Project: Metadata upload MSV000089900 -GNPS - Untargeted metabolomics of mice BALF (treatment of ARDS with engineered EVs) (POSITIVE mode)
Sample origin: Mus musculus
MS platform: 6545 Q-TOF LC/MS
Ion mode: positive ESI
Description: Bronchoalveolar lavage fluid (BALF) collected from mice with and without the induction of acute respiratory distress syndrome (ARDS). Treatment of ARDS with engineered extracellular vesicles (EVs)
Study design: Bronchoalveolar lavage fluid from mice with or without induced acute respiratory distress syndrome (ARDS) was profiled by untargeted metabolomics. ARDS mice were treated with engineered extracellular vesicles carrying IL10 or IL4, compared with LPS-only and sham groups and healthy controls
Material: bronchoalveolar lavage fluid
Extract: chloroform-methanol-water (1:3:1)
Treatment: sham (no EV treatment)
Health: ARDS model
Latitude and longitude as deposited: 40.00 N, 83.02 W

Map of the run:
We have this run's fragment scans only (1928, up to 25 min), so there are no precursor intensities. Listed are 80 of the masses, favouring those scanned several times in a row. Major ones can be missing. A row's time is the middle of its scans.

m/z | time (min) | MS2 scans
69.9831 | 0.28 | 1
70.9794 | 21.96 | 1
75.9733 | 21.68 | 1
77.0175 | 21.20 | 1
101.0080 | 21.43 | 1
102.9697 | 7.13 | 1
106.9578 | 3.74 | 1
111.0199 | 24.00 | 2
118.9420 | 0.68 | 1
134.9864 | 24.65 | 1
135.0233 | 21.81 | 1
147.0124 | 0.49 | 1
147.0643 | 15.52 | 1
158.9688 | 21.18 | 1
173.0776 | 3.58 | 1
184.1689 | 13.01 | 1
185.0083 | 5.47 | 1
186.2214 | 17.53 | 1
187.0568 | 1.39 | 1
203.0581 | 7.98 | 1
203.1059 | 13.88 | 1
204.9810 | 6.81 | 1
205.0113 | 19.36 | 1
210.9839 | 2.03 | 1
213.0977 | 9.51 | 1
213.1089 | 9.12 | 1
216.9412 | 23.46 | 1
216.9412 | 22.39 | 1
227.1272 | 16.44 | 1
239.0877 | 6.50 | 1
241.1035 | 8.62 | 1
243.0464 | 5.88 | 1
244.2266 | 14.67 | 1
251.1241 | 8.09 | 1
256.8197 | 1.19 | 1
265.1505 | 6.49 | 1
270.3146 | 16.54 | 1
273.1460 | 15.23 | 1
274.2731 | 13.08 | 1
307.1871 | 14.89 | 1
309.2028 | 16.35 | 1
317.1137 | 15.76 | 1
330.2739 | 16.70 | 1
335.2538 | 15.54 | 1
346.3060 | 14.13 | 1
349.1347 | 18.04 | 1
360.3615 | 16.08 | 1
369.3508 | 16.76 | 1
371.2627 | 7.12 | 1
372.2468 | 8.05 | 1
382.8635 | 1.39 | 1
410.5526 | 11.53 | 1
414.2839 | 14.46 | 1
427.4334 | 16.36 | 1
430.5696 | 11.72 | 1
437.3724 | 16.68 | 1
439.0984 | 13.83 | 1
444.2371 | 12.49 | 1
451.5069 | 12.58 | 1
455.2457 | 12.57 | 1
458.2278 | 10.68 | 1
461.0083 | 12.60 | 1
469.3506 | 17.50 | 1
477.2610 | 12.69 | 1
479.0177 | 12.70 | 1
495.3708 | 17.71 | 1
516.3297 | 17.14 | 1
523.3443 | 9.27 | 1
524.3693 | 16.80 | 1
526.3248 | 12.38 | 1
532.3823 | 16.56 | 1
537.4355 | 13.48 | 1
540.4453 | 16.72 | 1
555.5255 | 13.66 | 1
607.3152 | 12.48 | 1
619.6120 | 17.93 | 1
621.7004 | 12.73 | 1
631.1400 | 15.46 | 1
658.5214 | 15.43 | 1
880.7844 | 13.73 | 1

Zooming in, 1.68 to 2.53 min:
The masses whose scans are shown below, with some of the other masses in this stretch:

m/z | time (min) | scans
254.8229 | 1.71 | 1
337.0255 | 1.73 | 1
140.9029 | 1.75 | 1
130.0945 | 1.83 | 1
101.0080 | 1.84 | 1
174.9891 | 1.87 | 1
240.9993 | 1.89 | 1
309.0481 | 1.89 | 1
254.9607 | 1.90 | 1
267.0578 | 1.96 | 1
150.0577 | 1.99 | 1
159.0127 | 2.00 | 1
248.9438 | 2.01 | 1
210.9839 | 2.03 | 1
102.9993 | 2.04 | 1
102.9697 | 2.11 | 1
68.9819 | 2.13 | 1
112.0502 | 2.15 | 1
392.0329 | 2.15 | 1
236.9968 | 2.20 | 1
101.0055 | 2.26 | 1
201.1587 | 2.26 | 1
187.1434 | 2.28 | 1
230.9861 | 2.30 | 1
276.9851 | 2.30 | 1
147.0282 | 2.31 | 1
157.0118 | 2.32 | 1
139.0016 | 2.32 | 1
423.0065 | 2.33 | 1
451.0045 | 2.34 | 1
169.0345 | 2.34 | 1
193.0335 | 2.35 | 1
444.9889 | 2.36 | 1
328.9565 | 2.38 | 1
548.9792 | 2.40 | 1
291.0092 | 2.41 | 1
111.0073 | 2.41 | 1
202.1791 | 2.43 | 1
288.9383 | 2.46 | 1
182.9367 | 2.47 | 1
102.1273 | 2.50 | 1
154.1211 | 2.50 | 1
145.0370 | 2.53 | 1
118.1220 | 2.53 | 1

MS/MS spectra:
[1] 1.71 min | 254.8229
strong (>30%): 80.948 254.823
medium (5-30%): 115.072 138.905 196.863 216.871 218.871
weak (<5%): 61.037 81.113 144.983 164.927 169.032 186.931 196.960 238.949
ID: Probably not a sample metabolite as such: salt cluster ion, Cl4Na5+. (p = 0.97)

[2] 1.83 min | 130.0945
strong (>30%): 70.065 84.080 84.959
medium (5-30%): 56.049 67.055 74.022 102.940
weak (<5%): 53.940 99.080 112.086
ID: Unknown.

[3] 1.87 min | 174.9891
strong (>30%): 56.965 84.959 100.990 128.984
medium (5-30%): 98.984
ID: Reads as inorganic or metal-containing ion. (p = 0.80)

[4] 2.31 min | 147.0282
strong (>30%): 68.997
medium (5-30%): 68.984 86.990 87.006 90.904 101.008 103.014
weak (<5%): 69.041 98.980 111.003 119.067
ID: [M+H]+ of C5H6O5, probably Acetonedicarboxylic acid, O=C(O)CC(=O)CC(=O)O. A better scan would help confirm this. (p = 0.75).
Peaks: 68.997 C3HO2+
Possible structures for C5H6O5 [M+H]+ (probability): Acetonedicarboxylic acid, O=C(O)CC(=O)CC(=O)O: 75%; something else: 25%

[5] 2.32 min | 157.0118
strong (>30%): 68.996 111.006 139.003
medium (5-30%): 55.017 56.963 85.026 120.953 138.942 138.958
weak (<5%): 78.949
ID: Composition C6H5O5+; not identified further. A better scan would help confirm this.

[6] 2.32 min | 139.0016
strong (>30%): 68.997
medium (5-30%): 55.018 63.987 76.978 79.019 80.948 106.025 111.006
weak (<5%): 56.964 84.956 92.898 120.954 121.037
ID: Composition C6H3O4+; not identified further. A better scan would help confirm this. (p = 0.98).
Peaks: 55.018 C3H3O+; 68.997 C3HO2+
Possible structures (probability): 3-hydroxy-7-oxabicyclo[4.1.0]hepta-1(6),3-diene-2,5-dione, O=c1cc(O)c(=O)c2oc1=2 as [M+H]+: 5%; 2-hydroxy-6-oxopyran-4-carboxylic acid, O=C(O)c1cc(O)oc(=O)c1 as [M+H-H2O]+: 4%; 4-hydroxy-6-oxopyran-3-carboxylic acid, O=C(O)c1coc(=O)cc1O as [M+H-H2O]+: 3%; cyclohex-5-ene-1,2,3,4-tetrone, O=c1ccc(=O)c(=O)c1=O as [M+H]+: 3%; 4-hydroxy-6-oxopyran-2-carboxylic acid, O=C(O)c1cc(O)cc(=O)o1 as [M+H-H2O]+: 3%; something else: 82%

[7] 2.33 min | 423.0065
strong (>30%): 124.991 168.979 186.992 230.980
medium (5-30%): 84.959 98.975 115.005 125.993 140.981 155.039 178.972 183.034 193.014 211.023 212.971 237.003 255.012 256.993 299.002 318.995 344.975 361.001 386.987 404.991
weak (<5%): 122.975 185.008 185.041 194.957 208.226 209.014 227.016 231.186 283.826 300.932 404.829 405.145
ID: Reads as metal adduct ion. (p = 0.51)

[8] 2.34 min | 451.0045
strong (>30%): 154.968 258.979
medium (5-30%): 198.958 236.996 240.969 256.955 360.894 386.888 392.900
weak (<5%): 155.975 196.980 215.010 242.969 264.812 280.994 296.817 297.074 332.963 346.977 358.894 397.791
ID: Reads as inorganic or metal-containing ion. (p = 0.80)

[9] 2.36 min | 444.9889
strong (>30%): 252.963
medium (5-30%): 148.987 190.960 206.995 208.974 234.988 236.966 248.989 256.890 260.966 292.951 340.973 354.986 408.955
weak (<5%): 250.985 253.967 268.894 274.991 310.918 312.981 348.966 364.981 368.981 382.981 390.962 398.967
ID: Reads as inorganic or metal-containing ion. (p = 0.80)

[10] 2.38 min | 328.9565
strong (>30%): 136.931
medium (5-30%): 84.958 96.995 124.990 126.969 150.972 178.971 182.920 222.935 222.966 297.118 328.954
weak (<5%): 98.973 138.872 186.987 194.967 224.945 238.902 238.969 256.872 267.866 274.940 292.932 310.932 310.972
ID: Reads as inorganic or metal-containing ion. A better scan would help confirm this. (p = 0.78)

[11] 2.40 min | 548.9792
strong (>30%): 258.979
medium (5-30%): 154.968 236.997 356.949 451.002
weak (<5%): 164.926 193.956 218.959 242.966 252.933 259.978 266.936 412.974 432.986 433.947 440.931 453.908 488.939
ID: Reads as inorganic or metal-containing ion. (p = 0.80)

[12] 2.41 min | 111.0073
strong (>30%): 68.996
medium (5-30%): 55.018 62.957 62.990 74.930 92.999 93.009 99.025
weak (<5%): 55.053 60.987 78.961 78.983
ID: Ion formula probably C5H3O3+. A better scan would help confirm this. (p = 0.73).
Peaks: 55.018 C3H3O+; 68.996 C3HO2+

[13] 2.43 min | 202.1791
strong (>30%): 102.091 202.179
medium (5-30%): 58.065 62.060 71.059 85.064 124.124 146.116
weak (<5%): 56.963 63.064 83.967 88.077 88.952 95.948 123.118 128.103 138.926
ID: [M+H]+ of C11H23NO2, probably 4-Hydroxy-1-(2-hydroxyethyl)-2,2,6,6-tetramethylpiperidine, CC1(C)CC(O)CC(C)(C)N1CCO. (p = 0.76). Class: Piperidines.
Peaks: 58.065 C3H8N+; 62.060 C2H8NO+; 85.064 C5H9O+; 102.091 C5H12NO+; 146.116 C7H16NO2+; 202.179 C11H24NO2+ (precursor)
Possible structures for C11H23NO2 [M+H]+ (probability): 4-Hydroxy-1-(2-hydroxyethyl)-2,2,6,6-tetramethylpiperidine, CC1(C)CC(O)CC(C)(C)N1CCO: 76%; 1-(2-hydroxyethyl)-2,2,5,6-tetramethylpiperidin-4-ol, CC1C(O)CC(C)(C)N(CCO)C1C: 4%; 1-(2-hydroxyethyl)-2,2,5,5-tetramethylpiperidin-4-ol, CC1(C)CN(CCO)C(C)(C)CC1O: 4%; something else: 16%

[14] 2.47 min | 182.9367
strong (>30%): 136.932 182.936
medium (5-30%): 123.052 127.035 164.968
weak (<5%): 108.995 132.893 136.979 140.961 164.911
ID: Reads as inorganic or metal-containing ion. (p = 0.80)

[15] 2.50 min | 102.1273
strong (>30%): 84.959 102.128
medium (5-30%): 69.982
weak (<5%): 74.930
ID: Composition C6H16N+; not identified further. A better scan would help confirm this.

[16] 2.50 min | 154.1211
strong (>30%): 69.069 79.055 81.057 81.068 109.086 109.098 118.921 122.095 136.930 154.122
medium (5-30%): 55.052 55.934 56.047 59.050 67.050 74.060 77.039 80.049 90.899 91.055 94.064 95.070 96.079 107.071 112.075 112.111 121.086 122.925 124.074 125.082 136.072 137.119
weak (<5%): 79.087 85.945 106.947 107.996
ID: Composition C9H16NO+; not identified further. A better scan would help confirm this. (p = 0.92).
Peaks: 69.069 C5H9+; 74.060 C3H8NO+; 77.039 C6H5+; 79.055 C6H7+; 80.049 C5H6N+; 81.068 C6H9+; 94.064 C6H8N+; 96.079 C6H10N+; 112.075 C6H10NO+; 112.111 C7H14N+; 122.095 C8H12N+; 124.074 C7H10NO+; 154.122 C9H16NO+ (precursor)
Possible structures for C9H15NO [M+H]+ (probability): Pseudopelletierine, CN1C2CCCC1CC(=O)C2: 24%; 1-oxido-2,3,4,5,5a,6,7,8-octahydrocyclopenta[b]azepin-1-ium, [O-][N+]1=C2CCCC2CCCC1: 11%; something else: 65%

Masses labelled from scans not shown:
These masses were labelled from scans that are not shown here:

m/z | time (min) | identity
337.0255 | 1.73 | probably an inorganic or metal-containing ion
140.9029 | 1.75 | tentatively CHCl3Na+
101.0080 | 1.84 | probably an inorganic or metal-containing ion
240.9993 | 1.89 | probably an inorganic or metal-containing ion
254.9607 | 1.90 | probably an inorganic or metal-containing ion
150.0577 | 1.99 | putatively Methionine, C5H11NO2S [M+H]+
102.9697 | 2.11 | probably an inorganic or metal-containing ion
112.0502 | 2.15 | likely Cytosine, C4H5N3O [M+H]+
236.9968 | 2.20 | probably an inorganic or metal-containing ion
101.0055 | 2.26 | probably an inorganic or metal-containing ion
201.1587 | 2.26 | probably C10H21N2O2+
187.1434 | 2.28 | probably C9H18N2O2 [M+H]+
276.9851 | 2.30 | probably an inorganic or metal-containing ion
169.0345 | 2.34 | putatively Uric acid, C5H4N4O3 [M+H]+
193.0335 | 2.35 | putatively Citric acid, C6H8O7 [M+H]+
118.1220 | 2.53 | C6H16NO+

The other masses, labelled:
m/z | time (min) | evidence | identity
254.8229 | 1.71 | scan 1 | probably a salt cluster ion
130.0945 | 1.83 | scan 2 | unknown
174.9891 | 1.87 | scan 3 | probably an inorganic or metal-containing ion
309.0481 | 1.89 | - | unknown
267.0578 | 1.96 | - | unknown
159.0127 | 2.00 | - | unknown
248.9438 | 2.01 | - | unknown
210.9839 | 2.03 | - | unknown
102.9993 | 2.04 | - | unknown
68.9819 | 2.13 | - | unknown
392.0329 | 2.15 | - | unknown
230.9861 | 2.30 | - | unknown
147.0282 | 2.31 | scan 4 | likely Acetonedicarboxylic acid, C5H6O5 [M+H]+
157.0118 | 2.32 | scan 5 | probably C6H5O5+
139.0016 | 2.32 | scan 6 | probably C6H3O4+
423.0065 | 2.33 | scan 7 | probably a metal adduct ion
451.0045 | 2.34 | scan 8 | probably an inorganic or metal-containing ion
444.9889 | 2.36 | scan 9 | probably an inorganic or metal-containing ion
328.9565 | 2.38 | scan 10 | probably an inorganic or metal-containing ion
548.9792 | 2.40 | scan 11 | probably an inorganic or metal-containing ion
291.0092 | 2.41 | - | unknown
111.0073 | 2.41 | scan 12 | tentatively C5H3O3+
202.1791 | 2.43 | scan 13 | likely 4-Hydroxy-1-(2-hydroxyethyl)-2,2,6,6-tetramethylpiperidine, C11H23NO2 [M+H]+, usually a lab contaminant
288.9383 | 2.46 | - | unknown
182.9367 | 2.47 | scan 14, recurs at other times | probably an inorganic or metal-containing ion (perhaps background, or a peak's tail)
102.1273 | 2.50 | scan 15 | probably C6H16N+
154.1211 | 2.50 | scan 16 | probably C9H16NO+
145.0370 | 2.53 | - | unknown